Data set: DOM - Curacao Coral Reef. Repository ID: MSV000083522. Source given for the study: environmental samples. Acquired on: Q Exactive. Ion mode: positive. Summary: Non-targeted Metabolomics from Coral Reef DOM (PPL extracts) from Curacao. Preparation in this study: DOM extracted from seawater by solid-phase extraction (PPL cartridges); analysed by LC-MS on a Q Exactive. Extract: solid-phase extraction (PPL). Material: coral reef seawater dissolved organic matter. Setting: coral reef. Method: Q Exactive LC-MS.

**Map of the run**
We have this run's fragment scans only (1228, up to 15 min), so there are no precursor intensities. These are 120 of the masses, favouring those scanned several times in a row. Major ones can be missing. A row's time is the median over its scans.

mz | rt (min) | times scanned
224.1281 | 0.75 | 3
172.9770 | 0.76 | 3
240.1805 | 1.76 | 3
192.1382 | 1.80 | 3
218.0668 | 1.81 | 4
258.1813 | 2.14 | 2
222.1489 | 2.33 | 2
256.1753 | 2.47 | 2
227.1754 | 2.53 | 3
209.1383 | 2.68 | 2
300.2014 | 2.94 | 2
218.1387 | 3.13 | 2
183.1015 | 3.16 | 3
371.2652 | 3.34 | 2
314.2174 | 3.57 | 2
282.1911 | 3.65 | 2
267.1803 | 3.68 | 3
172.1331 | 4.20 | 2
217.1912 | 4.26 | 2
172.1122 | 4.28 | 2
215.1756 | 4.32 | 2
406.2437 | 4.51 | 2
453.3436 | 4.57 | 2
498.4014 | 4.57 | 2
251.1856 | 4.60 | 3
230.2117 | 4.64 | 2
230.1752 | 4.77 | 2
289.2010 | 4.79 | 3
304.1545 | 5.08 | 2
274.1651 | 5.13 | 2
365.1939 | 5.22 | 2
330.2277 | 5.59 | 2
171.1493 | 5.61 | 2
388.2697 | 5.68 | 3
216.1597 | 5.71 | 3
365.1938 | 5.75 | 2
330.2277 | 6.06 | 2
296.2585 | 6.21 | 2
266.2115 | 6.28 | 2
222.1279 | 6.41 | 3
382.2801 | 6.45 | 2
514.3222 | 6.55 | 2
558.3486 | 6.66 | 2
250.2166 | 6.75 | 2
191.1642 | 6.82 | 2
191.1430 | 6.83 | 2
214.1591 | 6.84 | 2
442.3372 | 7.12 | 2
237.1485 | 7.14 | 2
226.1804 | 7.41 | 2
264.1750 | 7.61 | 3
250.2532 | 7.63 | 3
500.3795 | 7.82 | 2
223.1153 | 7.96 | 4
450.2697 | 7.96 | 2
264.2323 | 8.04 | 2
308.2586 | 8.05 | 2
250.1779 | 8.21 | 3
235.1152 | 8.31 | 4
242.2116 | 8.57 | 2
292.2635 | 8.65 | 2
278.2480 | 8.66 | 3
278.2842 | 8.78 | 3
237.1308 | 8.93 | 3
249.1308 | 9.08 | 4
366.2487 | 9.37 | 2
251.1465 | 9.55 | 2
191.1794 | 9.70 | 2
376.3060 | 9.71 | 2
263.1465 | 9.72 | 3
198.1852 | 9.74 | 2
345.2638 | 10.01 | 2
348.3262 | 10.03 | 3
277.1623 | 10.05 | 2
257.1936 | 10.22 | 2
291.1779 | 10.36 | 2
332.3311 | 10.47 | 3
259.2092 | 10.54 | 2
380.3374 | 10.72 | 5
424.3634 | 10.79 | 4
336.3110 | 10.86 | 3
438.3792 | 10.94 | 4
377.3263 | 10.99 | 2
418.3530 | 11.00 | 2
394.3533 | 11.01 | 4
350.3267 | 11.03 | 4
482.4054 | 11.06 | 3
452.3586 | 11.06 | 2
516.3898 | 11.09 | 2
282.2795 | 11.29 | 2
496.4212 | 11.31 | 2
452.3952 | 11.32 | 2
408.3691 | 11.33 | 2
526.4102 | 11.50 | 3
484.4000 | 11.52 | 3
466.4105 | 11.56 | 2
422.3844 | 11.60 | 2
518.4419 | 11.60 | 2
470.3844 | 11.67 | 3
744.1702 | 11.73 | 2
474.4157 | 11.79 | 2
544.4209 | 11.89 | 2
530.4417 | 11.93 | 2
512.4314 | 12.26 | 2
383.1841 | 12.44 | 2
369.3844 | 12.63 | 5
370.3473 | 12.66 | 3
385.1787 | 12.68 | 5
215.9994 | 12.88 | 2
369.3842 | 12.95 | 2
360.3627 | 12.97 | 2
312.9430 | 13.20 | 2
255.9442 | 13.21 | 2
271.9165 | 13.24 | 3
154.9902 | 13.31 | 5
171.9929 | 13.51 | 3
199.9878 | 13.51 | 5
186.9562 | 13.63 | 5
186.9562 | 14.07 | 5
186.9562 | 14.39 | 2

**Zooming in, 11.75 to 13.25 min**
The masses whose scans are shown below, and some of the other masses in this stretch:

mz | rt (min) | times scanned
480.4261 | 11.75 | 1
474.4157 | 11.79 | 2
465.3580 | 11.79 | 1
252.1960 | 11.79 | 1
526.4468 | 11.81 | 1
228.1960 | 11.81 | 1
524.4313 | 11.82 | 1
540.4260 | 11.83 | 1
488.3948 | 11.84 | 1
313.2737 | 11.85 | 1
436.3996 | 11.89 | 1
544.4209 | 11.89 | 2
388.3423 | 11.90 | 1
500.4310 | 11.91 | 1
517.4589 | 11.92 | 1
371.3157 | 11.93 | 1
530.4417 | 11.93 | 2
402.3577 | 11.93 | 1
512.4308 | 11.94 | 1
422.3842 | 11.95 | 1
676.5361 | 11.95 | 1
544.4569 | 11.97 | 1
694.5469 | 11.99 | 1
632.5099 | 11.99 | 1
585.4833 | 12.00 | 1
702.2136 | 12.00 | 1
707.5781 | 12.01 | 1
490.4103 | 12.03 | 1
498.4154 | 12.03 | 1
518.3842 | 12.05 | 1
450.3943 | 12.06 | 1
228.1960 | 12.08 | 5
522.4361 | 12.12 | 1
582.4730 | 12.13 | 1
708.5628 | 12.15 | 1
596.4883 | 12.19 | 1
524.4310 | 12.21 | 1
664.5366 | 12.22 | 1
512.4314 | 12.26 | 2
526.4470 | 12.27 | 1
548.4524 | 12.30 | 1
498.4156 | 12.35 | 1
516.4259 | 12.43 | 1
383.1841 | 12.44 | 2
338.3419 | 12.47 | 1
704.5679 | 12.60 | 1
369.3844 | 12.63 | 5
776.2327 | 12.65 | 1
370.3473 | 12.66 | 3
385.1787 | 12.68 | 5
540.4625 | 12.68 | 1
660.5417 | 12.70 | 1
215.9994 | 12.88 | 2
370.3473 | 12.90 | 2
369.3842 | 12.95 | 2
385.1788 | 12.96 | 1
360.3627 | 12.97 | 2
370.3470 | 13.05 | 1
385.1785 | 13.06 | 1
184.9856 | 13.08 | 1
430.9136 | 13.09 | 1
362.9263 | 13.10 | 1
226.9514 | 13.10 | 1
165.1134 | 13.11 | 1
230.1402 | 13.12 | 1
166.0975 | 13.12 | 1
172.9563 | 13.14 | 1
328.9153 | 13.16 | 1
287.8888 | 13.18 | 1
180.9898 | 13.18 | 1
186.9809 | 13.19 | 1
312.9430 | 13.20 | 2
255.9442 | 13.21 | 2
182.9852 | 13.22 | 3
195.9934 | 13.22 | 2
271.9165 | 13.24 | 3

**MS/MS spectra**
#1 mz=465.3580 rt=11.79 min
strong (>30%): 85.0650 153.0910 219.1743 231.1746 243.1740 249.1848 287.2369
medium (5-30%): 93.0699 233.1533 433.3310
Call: Tentative composition C28H49O5+.
Fragment ions: m/z 433.3310 C27H45O4+ loss of CH4O; m/z 287.2369 C20H31O+ loss of C8H18O4; m/z 249.1848 C16H25O2+; m/z 243.1740 C17H23O+; m/z 233.1533 C15H21O2+; m/z 231.1746 C16H23O+; m/z 219.1743 C15H23O+; m/z 153.0910 C9H13O2+; m/z 93.0699 C7H9+; m/z 85.0650 C5H9O+
Structure candidates for C28H48O5 [M+H]+, most likely first: Castasterone, CC(C)C(C)C(O)C(O)C(C)C1CCC2C3CC(=O)C4CC(O)C(O)CC4(C)C3CCC12C, p=0.13; other, p=0.87

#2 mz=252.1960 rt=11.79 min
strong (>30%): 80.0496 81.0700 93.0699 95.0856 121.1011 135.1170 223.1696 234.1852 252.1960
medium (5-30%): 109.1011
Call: Ion formula C15H26NO2+; adduct and structure open.
Fragment ions: m/z 252.1960 precursor; m/z 234.1852 C15H24NO+ loss of H2O; m/z 223.1696 C14H23O2+ loss of CH3N; m/z 135.1170 C10H15+ loss of C5H11NO2; m/z 121.1011 C9H13+ loss of C6H13NO2; m/z 109.1011 C8H13+ loss of C7H13NO2; m/z 95.0856 C7H11+ loss of C8H15NO2; m/z 93.0699 C7H9+ loss of C8H17NO2; m/z 81.0700 C6H9+ loss of C9H17NO2; m/z 80.0496 C5H6N+ loss of C10H20O2

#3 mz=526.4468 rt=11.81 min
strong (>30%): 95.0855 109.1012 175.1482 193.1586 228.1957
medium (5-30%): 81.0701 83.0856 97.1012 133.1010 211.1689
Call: Formula only (level 4): ion C31H60NO5+; adduct uncertain.
Fragment ions: m/z 228.1957 C13H26NO2+; m/z 211.1689 C13H23O2+; m/z 193.1586 C13H21O+; m/z 175.1482 C13H19+; m/z 133.1010 C10H13+; m/z 109.1012 C8H13+; m/z 97.1012 C7H13+; m/z 95.0855 C7H11+; m/z 83.0856 C6H11+; m/z 81.0701 C6H9+

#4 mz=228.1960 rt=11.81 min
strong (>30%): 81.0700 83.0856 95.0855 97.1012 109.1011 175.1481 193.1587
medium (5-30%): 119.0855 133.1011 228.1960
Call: Ion formula C13H26NO2+; adduct and structure open.
Fragment ions: m/z 228.1960 precursor; m/z 193.1587 C13H21O+ loss of H2O + NH3; m/z 175.1481 C13H19+ loss of 2 H2O + NH3; m/z 133.1011 C10H13+; m/z 119.0855 C9H11+; m/z 109.1011 C8H13+ loss of C5H13NO2; m/z 97.1012 C7H13+ loss of C6H13NO2; m/z 95.0855 C7H11+ loss of C6H15NO2; m/z 83.0856 C6H11+ loss of C7H15NO2; m/z 81.0700 C6H9+ loss of C7H17NO2

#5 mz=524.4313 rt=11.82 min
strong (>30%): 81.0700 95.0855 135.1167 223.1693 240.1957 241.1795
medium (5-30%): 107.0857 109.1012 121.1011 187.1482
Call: Tentative composition C31H58NO5+.
Fragment ions: m/z 241.1795 C14H25O3+; m/z 240.1957 C14H26NO2+; m/z 223.1693 C14H23O2+; m/z 187.1482 C14H19+; m/z 135.1167 C10H15+; m/z 121.1011 C9H13+; m/z 109.1012 C8H13+; m/z 107.0857 C8H11+; m/z 95.0855 C7H11+; m/z 81.0700 C6H9+

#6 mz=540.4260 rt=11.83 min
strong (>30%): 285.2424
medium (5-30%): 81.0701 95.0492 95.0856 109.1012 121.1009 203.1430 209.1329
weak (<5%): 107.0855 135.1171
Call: Tentative composition C31H58NO6+.
Fragment ions: m/z 285.2424 C17H33O3+; m/z 209.1329 C16H17+; m/z 203.1430 C14H19O+; m/z 135.1171 C10H15+; m/z 121.1009 C9H13+; m/z 109.1012 C8H13+; m/z 107.0855 C8H11+; m/z 95.0856 C7H11+; m/z 95.0492 C6H7O+; m/z 81.0701 C6H9+

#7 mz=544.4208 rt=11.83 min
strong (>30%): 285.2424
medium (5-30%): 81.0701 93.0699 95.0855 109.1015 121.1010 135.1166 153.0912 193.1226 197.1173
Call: Tentative composition C30H58NO7+.
Fragment ions: m/z 285.2424 C17H33O3+; m/z 197.1173 C11H17O3+; m/z 193.1226 C12H17O2+; m/z 153.0912 C9H13O2+; m/z 135.1166 C10H15+; m/z 121.1010 C9H13+; m/z 109.1015 C8H13+; m/z 95.0855 C7H11+; m/z 93.0699 C7H9+; m/z 81.0701 C6H9+

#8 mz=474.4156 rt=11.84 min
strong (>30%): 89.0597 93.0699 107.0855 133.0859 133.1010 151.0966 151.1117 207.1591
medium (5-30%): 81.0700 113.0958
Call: Tentative composition C27H56NO5+.
Fragment ions: m/z 207.1591 C10H23O4+; m/z 151.1117 C10H15O+; m/z 151.0966 C6H15O4+; m/z 133.1010 C10H13+; m/z 113.0958 C7H13O+; m/z 107.0855 C8H11+; m/z 93.0699 C7H9+; m/z 81.0700 C6H9+

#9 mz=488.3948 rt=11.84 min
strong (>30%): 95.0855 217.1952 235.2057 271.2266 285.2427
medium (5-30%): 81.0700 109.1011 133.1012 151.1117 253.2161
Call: Ion formula C27H54NO6+; adduct and structure open.
Fragment ions: m/z 285.2427 C17H33O3+; m/z 271.2266 C16H31O3+; m/z 253.2161 C16H29O2+; m/z 235.2057 C16H27O+; m/z 217.1952 C16H25+; m/z 151.1117 C10H15O+; m/z 133.1012 C10H13+; m/z 109.1011 C8H13+; m/z 95.0855 C7H11+; m/z 81.0700 C6H9+

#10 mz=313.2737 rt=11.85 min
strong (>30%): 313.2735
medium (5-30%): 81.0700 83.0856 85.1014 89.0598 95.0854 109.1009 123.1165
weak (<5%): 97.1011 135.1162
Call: Ion formula C19H37O3+; adduct and structure open. Class: Glycerolipids.
Fragment ions: m/z 313.2735 precursor; m/z 135.1162 C10H15+; m/z 123.1165 C9H15+ loss of C10H22O3; m/z 109.1009 C8H13+; m/z 97.1011 C7H13+; m/z 95.0854 C7H11+; m/z 85.1014 C6H13+; m/z 83.0856 C6H11+; m/z 81.0700 C6H9+

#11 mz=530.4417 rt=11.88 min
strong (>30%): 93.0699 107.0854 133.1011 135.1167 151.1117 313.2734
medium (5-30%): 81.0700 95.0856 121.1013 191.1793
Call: Likely formula C30H56O6 ([M+NH4]+, ion C30H60NO6+).
Fragment ions: m/z 313.2734 C19H37O3+; m/z 191.1793 C14H23+; m/z 151.1117 C10H15O+; m/z 135.1167 C10H15+; m/z 133.1011 C10H13+; m/z 121.1013 C9H13+; m/z 107.0854 C8H11+; m/z 95.0856 C7H11+; m/z 93.0699 C7H9+; m/z 81.0700 C6H9+

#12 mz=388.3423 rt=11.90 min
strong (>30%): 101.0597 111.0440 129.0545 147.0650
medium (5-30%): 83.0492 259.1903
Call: Ion formula C22H46NO4+; adduct and structure open. Class: Fatty Acyls.
Fragment ions: m/z 259.1903 C14H27O4+ loss of C8H19N; m/z 147.0650 C6H11O4+; m/z 129.0545 C6H9O3+; m/z 111.0440 C6H7O2+; m/z 101.0597 C5H9O2+; m/z 83.0492 C5H7O+

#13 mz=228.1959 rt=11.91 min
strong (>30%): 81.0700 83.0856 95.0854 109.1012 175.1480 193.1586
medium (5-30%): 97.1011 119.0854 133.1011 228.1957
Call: Ion formula C13H26NO2+; adduct and structure open. Class: Fatty Acyls.
Fragment ions: m/z 228.1957 precursor; m/z 193.1586 C13H21O+ loss of H2O + NH3; m/z 175.1480 C13H19+ loss of 2 H2O + NH3; m/z 133.1011 C10H13+; m/z 119.0854 C9H11+; m/z 109.1012 C8H13+ loss of C5H13NO2; m/z 97.1011 C7H13+ loss of C6H13NO2; m/z 95.0854 C7H11+ loss of C6H15NO2; m/z 83.0856 C6H11+ loss of C7H15NO2; m/z 81.0700 C6H9+ loss of C7H17NO2

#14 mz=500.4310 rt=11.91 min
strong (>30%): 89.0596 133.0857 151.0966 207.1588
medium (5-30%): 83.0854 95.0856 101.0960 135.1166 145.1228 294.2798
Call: Tentative composition C29H58NO5+.
Fragment ions: m/z 294.2798 C19H36NO+; m/z 207.1588 C10H23O4+; m/z 151.0966 C6H15O4+; m/z 145.1228 C8H17O2+; m/z 135.1166 C10H15+; m/z 101.0960 C6H13O+; m/z 95.0856 C7H11+; m/z 83.0854 C6H11+

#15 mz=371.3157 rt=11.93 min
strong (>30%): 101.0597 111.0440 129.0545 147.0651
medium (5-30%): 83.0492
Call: [M+H]+ of Di(2-ethylhexyl) adipate (C22H42O4); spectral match. CCCCC(CC)COC(=O)CCCCC(=O)OCC(CC)CCCC.
Fragment ions: m/z 147.0651 C6H11O4+; m/z 129.0545 C6H9O3+; m/z 111.0440 C6H7O2+; m/z 101.0597 C5H9O2+; m/z 83.0492 C5H7O+

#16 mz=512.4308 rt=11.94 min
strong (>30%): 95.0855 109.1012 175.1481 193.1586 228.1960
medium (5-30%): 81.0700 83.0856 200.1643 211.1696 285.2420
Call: Tentative composition C30H58NO5+.
Fragment ions: m/z 285.2420 C17H33O3+; m/z 228.1960 C13H26NO2+; m/z 211.1696 C13H23O2+; m/z 200.1643 C11H22NO2+; m/z 193.1586 C13H21O+; m/z 175.1481 C13H19+; m/z 109.1012 C8H13+; m/z 95.0855 C7H11+; m/z 83.0856 C6H11+; m/z 81.0700 C6H9+

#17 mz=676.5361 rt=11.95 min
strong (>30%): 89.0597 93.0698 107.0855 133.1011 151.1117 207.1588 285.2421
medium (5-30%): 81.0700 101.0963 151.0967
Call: Ranked ion formulas (unconfirmed): C37H74NO9+ 0.86. Under C37H74NO9+: fragment formulas: 285.2421 C17H33O3+, 207.1588 C10H23O4+, 151.1117 C10H15O+, 151.0967 C6H15O4+, 133.1011 C10H13+, 107.0855 C8H11+, 101.0963 C6H13O+, 93.0698 C7H9+, 81.0700 C6H9+.

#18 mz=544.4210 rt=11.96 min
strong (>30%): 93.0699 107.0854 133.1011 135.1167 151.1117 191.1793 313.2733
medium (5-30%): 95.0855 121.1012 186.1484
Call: Tentative composition C30H58NO7+.
Fragment ions: m/z 313.2733 C19H37O3+; m/z 191.1793 C14H23+; m/z 186.1484 C10H20NO2+; m/z 151.1117 C10H15O+; m/z 135.1167 C10H15+; m/z 133.1011 C10H13+; m/z 121.1012 C9H13+; m/z 107.0854 C8H11+; m/z 95.0855 C7H11+; m/z 93.0699 C7H9+

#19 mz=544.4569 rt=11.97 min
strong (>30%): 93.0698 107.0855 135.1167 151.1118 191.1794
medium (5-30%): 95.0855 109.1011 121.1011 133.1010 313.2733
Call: Tentative composition C31H62NO6+.
Fragment ions: m/z 313.2733 C19H37O3+; m/z 191.1794 C14H23+; m/z 151.1118 C10H15O+; m/z 135.1167 C10H15+; m/z 133.1010 C10H13+; m/z 121.1011 C9H13+; m/z 109.1011 C8H13+; m/z 107.0855 C8H11+; m/z 95.0855 C7H11+; m/z 93.0698 C7H9+

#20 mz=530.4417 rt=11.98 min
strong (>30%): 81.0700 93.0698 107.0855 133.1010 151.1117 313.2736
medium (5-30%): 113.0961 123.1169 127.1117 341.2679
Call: Likely formula C30H56O6 ([M+NH4]+, ion C30H60NO6+).
Fragment ions: m/z 341.2679 C20H37O4+ loss of C10H23NO2; m/z 313.2736 C19H37O3+; m/z 151.1117 C10H15O+; m/z 133.1010 C10H13+; m/z 127.1117 C8H15O+; m/z 123.1169 C9H15+; m/z 113.0961 C7H13O+; m/z 107.0855 C8H11+; m/z 93.0698 C7H9+; m/z 81.0700 C6H9+

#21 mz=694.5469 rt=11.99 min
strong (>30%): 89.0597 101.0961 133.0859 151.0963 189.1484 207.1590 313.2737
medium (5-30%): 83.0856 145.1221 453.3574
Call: Ranked ion formulas (unconfirmed): C37H76NO10+ 0.63. Under C37H76NO10+: peaks explained: 313.2737 C19H37O3+, 207.1590 C10H23O4+, 189.1484 C10H21O3+, 151.0963 C6H15O4+, 145.1221 C8H17O2+, 101.0961 C6H13O+, 83.0856 C6H11+.

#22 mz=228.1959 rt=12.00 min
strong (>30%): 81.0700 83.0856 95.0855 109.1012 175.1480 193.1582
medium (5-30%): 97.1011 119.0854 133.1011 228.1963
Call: Ion formula C13H26NO2+; adduct and structure open. Class: Fatty Acyls.
Fragment ions: m/z 228.1963 precursor; m/z 193.1582 C13H21O+ loss of H2O + NH3; m/z 175.1480 C13H19+ loss of 2 H2O + NH3; m/z 133.1011 C10H13+; m/z 119.0854 C9H11+; m/z 109.1012 C8H13+ loss of C5H13NO2; m/z 97.1011 C7H13+ loss of C6H13NO2; m/z 95.0855 C7H11+ loss of C6H15NO2; m/z 83.0856 C6H11+ loss of C7H15NO2; m/z 81.0700 C6H9+ loss of C7H17NO2

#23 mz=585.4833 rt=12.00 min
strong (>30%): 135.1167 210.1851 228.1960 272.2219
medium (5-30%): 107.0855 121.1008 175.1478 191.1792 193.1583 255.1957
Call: Tentative composition C33H65N2O6+.
Fragment ions: m/z 272.2219 C15H30NO3+; m/z 255.1957 C15H27O3+; m/z 228.1960 C13H26NO2+; m/z 210.1851 C13H24NO+; m/z 193.1583 C13H21O+; m/z 191.1792 C14H23+; m/z 175.1478 C13H19+; m/z 135.1167 C10H15+; m/z 121.1008 C9H13+; m/z 107.0855 C8H11+

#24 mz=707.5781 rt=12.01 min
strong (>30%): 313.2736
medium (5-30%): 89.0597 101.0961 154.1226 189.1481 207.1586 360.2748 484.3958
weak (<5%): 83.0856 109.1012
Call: Fragments with one fitting formula: 154.1226 C9H16NO+, 101.0961 C6H13O+, 89.0597 C4H9O2+. Ranked ion formulas (unconfirmed): C38H79N2O9+ 0.49.

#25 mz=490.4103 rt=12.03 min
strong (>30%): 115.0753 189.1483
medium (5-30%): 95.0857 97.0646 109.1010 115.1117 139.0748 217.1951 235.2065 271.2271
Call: Likely formula C27H52O6 ([M+NH4]+, ion C27H56NO6+).
Fragment ions: m/z 271.2271 C16H31O3+; m/z 235.2065 C16H27O+; m/z 217.1951 C16H25+; m/z 189.1483 C10H21O3+; m/z 139.0748 C8H11O2+; m/z 115.1117 C7H15O+; m/z 115.0753 C6H11O2+; m/z 109.1010 C8H13+; m/z 97.0646 C6H9O+; m/z 95.0857 C7H11+

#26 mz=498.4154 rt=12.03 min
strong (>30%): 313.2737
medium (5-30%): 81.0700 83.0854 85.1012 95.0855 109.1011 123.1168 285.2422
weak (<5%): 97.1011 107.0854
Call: Tentative composition C29H56NO5+.
Fragment ions: m/z 313.2737 C19H37O3+ loss of C10H19NO2; m/z 285.2422 C17H33O3+; m/z 123.1168 C9H15+; m/z 109.1011 C8H13+; m/z 107.0854 C8H11+; m/z 97.1011 C7H13+; m/z 95.0855 C7H11+; m/z 85.1012 C6H13+; m/z 83.0854 C6H11+; m/z 81.0700 C6H9+

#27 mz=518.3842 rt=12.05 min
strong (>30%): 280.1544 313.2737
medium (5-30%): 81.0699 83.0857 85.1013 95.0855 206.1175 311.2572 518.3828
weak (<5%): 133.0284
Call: Tentative composition C31H52NO5+.
Fragment ions: m/z 518.3828 precursor; m/z 313.2737 C19H37O3+; m/z 311.2572 C19H35O3+; m/z 280.1544 C15H22NO4+; m/z 206.1175 C12H16NO2+; m/z 133.0284 C8H5O2+; m/z 95.0855 C7H11+; m/z 85.1013 C6H13+; m/z 83.0857 C6H11+; m/z 81.0699 C6H9+

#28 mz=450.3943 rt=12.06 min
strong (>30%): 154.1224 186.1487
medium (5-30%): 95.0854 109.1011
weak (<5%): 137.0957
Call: Ion formula C28H52NO3+; adduct and structure open. Class: Fatty Acyls.
Fragment ions: m/z 186.1487 C10H20NO2+; m/z 154.1224 C9H16NO+; m/z 137.0957 C9H13O+; m/z 109.1011 C8H13+; m/z 95.0854 C7H11+

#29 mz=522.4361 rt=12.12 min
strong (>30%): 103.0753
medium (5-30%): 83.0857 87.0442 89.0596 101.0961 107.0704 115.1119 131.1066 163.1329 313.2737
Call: Likely formula C28H56O7 ([M+NH4]+, ion C28H60NO7+). A better scan would help confirm this.
Fragment ions: m/z 163.1329 C8H19O3+; m/z 131.1066 C7H15O2+; m/z 115.1119 C7H15O+; m/z 107.0704 C4H11O3+; m/z 103.0753 C5H11O2+; m/z 101.0961 C6H13O+; m/z 87.0442 C4H7O2+; m/z 83.0857 C6H11+

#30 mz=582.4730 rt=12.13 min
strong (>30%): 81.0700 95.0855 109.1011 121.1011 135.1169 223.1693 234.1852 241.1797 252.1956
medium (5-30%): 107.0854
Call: Tentative composition C34H64NO6+.
Fragment ions: m/z 252.1956 C15H26NO2+; m/z 241.1797 C14H25O3+; m/z 234.1852 C15H24NO+; m/z 223.1693 C14H23O2+; m/z 135.1169 C10H15+; m/z 121.1011 C9H13+; m/z 109.1011 C8H13+; m/z 107.0854 C8H11+; m/z 95.0855 C7H11+; m/z 81.0700 C6H9+

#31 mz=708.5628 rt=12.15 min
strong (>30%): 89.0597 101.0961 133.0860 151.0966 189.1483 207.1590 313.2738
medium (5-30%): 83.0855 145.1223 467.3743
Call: Ranked ion formulas (unconfirmed): C38H78NO10+ 0.72. Under C38H78NO10+: assigned product ions: 313.2738 C19H37O3+, 207.1590 C10H23O4+, 189.1483 C10H21O3+, 151.0966 C6H15O4+, 145.1223 C8H17O2+, 101.0961 C6H13O+, 83.0855 C6H11+.

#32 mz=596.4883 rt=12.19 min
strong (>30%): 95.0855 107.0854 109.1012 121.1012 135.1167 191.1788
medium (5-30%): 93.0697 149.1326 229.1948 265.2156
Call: Tentative composition C35H66NO6+.
Fragment ions: m/z 265.2156 C17H29O2+; m/z 229.1948 C17H25+; m/z 191.1788 C14H23+; m/z 149.1326 C11H17+; m/z 135.1167 C10H15+; m/z 121.1012 C9H13+; m/z 109.1012 C8H13+; m/z 107.0854 C8H11+; m/z 95.0855 C7H11+; m/z 93.0697 C7H9+

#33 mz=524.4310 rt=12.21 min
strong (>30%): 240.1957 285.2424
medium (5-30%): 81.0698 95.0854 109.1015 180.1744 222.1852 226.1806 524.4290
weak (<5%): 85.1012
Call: Tentative composition C31H58NO5+.
Fragment ions: m/z 524.4290 precursor; m/z 285.2424 C17H33O3+; m/z 240.1957 C14H26NO2+; m/z 226.1806 C13H24NO2+; m/z 222.1852 C14H24NO+; m/z 180.1744 C12H22N+; m/z 109.1015 C8H13+; m/z 95.0854 C7H11+; m/z 85.1012 C6H13+; m/z 81.0698 C6H9+

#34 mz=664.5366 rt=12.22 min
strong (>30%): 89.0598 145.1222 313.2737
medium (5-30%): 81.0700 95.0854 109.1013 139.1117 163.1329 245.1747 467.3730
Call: Tentative composition C36H74NO9+.
Fragment ions: m/z 313.2737 C19H37O3+; m/z 245.1747 C13H25O4+; m/z 163.1329 C8H19O3+; m/z 145.1222 C8H17O2+; m/z 139.1117 C9H15O+; m/z 109.1013 C8H13+; m/z 95.0854 C7H11+; m/z 81.0700 C6H9+

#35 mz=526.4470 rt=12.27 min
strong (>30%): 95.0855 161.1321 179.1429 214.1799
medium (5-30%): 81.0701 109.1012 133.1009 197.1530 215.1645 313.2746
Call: Ion formula C31H60NO5+; adduct and structure open.
Fragment ions: m/z 313.2746 C19H37O3+; m/z 215.1645 C12H23O3+; m/z 214.1799 C12H24NO2+; m/z 197.1530 C12H21O2+; m/z 179.1429 C12H19O+; m/z 161.1321 C12H17+; m/z 133.1009 C10H13+; m/z 109.1012 C8H13+; m/z 95.0855 C7H11+; m/z 81.0701 C6H9+

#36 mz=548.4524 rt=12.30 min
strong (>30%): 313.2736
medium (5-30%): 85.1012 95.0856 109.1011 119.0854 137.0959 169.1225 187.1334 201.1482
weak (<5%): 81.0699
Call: Tentative composition C30H62NO7+.
Fragment ions: m/z 313.2736 C19H37O3+; m/z 201.1482 C11H21O3+; m/z 187.1334 C10H19O3+; m/z 169.1225 C10H17O2+; m/z 137.0959 C9H13O+; m/z 119.0854 C9H11+; m/z 109.1011 C8H13+; m/z 95.0856 C7H11+; m/z 85.1012 C6H13+; m/z 81.0699 C6H9+

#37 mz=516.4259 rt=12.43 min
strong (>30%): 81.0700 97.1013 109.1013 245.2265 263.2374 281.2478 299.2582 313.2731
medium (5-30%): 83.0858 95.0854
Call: Likely formula C29H54O6 ([M+NH4]+, ion C29H58NO6+).
Fragment ions: m/z 313.2731 C19H37O3+; m/z 299.2582 C18H35O3+; m/z 281.2478 C18H33O2+; m/z 263.2374 C18H31O+; m/z 245.2265 C18H29+; m/z 109.1013 C8H13+; m/z 97.1013 C7H13+; m/z 95.0854 C7H11+; m/z 83.0858 C6H11+; m/z 81.0700 C6H9+

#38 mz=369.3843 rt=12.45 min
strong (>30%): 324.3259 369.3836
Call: [M+H]+ of C23H48N2O; probably Stearamidopropyl dimethylamine, CCCCCCCCCCCCCCCCCC(=O)NCCCN(C)C or a near isomer. Class: Fatty Acyls.
Fragment ions: m/z 369.3836 precursor; m/z 324.3259 C21H42NO+ loss of C2H7N

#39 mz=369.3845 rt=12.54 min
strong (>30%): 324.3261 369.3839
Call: Likely formula C23H48N2O ([M+H]+, ion C23H49N2O+).
Fragment ions: m/z 369.3839 precursor; m/z 324.3261 C21H42NO+ loss of C2H7N
Structure candidates for C23H48N2O [M+H]+, most likely first: Stearamidopropyl dimethylamine, CCCCCCCCCCCCCCCCCC(=O)NCCCN(C)C, p=0.30; N-[3-(dimethylamino)propyl]-16-methylheptadecanamide, CC(C)CCCCCCCCCCCCCCC(=O)NCCCN(C)C, p=0.17; other, p=0.53

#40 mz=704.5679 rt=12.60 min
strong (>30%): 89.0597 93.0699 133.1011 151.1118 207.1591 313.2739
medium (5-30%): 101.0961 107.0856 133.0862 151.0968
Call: Ranked ion formulas (unconfirmed): C39H78NO9+ 0.87. Under C39H78NO9+: assigned product ions: 313.2739 C19H37O3+, 207.1591 C10H23O4+, 151.1118 C10H15O+, 151.0968 C6H15O4+, 133.1011 C10H13+, 107.0856 C8H11+, 101.0961 C6H13O+, 93.0699 C7H9+.

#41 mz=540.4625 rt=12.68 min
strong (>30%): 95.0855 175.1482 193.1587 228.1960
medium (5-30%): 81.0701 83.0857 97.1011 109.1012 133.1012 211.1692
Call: Tentative composition C32H62NO5+.
Fragment ions: m/z 228.1960 C13H26NO2+; m/z 211.1692 C13H23O2+; m/z 193.1587 C13H21O+; m/z 175.1482 C13H19+; m/z 133.1012 C10H13+; m/z 109.1012 C8H13+; m/z 97.1011 C7H13+; m/z 95.0855 C7H11+; m/z 83.0857 C6H11+; m/z 81.0701 C6H9+

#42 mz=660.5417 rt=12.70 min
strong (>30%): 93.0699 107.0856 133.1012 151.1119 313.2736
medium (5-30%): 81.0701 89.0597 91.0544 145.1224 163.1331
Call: Likely formula C37H70O8 ([M+NH4]+, ion C37H74NO8+).
Fragment ions: m/z 313.2736 C19H37O3+; m/z 163.1331 C8H19O3+; m/z 151.1119 C10H15O+; m/z 145.1224 C8H17O2+; m/z 133.1012 C10H13+; m/z 107.0856 C8H11+; m/z 93.0699 C7H9+; m/z 91.0544 C7H7+; m/z 81.0701 C6H9+

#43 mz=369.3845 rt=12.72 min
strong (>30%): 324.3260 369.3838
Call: [M+H]+ of C23H48N2O; probably Stearamidopropyl dimethylamine, CCCCCCCCCCCCCCCCCC(=O)NCCCN(C)C or a near isomer. Class: Fatty Acyls.
Fragment ions: m/z 369.3838 precursor; m/z 324.3260 C21H42NO+ loss of C2H7N

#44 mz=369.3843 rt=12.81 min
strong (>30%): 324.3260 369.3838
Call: [M+H]+ of C23H48N2O; probably Stearamidopropyl dimethylamine, CCCCCCCCCCCCCCCCCC(=O)NCCCN(C)C or a near isomer. Class: Fatty Acyls.
Fragment ions: m/z 369.3838 precursor; m/z 324.3260 C21H42NO+ loss of C2H7N

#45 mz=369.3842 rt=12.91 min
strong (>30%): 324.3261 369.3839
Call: [M+H]+ of C23H48N2O; probably Stearamidopropyl dimethylamine, CCCCCCCCCCCCCCCCCC(=O)NCCCN(C)C or a near isomer.
Fragment ions: m/z 369.3839 precursor; m/z 324.3261 C21H42NO+ loss of C2H7N

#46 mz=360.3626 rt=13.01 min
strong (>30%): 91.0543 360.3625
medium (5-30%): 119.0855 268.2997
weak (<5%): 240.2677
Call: Ion formula C25H46N+; adduct and structure open.
Fragment ions: m/z 360.3625 precursor; m/z 268.2997 C18H38N+ loss of C7H8; m/z 240.2677 C16H34N+ loss of C9H12; m/z 119.0855 C9H11+; m/z 91.0543 C7H7+

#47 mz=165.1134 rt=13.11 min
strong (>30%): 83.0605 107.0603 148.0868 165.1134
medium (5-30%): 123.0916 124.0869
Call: Ion formula C8H13N4+; adduct and structure open.
Fragment ions: m/z 165.1134 precursor; m/z 148.0868 C8H10N3+ loss of NH3; m/z 124.0869 C6H10N3+ loss of C2H3N; m/z 123.0916 C7H11N2+ loss of CH2N2; m/z 107.0603 C6H7N2+ loss of C2H6N2; m/z 83.0605 C4H7N2+ loss of C4H6N2

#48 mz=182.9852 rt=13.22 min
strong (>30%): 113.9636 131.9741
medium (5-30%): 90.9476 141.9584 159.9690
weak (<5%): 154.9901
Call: Reads as inorganic or metal-containing ion.

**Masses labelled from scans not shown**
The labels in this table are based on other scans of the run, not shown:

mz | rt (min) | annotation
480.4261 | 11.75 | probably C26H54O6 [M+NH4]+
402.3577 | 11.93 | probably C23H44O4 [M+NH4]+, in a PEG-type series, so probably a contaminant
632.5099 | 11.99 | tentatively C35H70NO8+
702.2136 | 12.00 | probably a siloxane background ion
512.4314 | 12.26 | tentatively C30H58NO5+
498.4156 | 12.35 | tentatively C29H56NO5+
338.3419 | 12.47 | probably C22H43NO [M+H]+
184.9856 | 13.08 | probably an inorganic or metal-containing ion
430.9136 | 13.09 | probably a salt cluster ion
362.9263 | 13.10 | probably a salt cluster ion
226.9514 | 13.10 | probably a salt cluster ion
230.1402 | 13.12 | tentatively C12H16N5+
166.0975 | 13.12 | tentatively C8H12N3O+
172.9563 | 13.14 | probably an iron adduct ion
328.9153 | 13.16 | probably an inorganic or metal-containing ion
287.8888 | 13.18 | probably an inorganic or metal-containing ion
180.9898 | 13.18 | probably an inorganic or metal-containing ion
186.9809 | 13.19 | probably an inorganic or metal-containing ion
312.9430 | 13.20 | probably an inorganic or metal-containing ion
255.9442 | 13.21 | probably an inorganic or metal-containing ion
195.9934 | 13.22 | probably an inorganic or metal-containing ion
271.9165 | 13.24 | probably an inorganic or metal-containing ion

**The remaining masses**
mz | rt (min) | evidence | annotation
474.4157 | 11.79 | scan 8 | tentatively C27H56NO5+
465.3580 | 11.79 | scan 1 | tentatively C28H49O5+
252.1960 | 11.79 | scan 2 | C15H26NO2+
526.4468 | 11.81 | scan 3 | C31H60NO5+
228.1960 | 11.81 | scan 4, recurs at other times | C13H26NO2+ (perhaps background, or a peak's tail)
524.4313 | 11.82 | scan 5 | tentatively C31H58NO5+
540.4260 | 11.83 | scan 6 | tentatively C31H58NO6+
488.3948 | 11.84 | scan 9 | C27H54NO6+, in a PEG-type series, so probably a contaminant
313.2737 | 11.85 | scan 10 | C19H37O3+
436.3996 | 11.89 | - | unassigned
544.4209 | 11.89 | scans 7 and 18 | tentatively C30H58NO7+
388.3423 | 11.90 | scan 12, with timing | probably [M+NH4]+ of the molecule that gives 371.3157 (putatively Di(2-ethylhexyl) adipate), usually a lab contaminant
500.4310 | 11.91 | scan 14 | tentatively C29H58NO5+
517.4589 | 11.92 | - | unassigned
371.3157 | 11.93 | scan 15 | putatively Di(2-ethylhexyl) adipate, C22H42O4 [M+H]+, usually a lab contaminant
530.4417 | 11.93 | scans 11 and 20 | probably C30H56O6 [M+NH4]+
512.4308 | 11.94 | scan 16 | tentatively C30H58NO5+
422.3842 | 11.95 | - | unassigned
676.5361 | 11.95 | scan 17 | unassigned
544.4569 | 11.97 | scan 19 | tentatively C31H62NO6+
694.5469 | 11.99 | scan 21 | unassigned
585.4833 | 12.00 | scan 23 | tentatively C33H65N2O6+
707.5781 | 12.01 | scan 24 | unassigned
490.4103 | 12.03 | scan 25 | probably C27H52O6 [M+NH4]+, in a PEG-type series, so probably a contaminant
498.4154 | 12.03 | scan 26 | tentatively C29H56NO5+
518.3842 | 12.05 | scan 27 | tentatively C31H52NO5+
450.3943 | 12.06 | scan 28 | C28H52NO3+
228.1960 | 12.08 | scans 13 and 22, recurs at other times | C13H26NO2+ (perhaps background, or a peak's tail)
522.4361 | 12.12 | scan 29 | probably C28H56O7 [M+NH4]+
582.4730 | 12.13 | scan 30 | tentatively C34H64NO6+
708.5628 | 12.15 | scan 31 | unassigned
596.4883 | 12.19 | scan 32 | tentatively C35H66NO6+
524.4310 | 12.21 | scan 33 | tentatively C31H58NO5+
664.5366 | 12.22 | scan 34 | tentatively C36H74NO9+
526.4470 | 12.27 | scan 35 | C31H60NO5+
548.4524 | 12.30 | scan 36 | tentatively C30H62NO7+
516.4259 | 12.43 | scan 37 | probably C29H54O6 [M+NH4]+
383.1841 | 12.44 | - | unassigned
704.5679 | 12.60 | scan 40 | unassigned
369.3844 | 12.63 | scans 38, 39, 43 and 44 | likely Stearamidopropyl dimethylamine or an isomer, C23H48N2O [M+H]+, usually a lab contaminant
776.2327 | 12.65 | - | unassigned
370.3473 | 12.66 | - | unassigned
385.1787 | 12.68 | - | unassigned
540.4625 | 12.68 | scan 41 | tentatively C32H62NO5+
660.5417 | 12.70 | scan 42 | probably C37H70O8 [M+NH4]+
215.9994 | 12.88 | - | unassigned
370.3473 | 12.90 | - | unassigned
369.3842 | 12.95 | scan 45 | likely Stearamidopropyl dimethylamine or an isomer, C23H48N2O [M+H]+, usually a lab contaminant
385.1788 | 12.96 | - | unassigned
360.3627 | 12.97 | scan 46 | C25H46N+
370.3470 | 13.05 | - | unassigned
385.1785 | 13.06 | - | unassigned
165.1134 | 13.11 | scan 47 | C8H13N4+
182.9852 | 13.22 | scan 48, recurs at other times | probably an inorganic or metal-containing ion (perhaps background, or a peak's tail)

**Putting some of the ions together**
- At 11.93 min, 2 masses probably come from one molecule, putatively Di(2-ethylhexyl) adipate (C22H42O4), usually a lab contaminant: 371.3157 [M+H]+ and 388.3423 [M+NH4]+.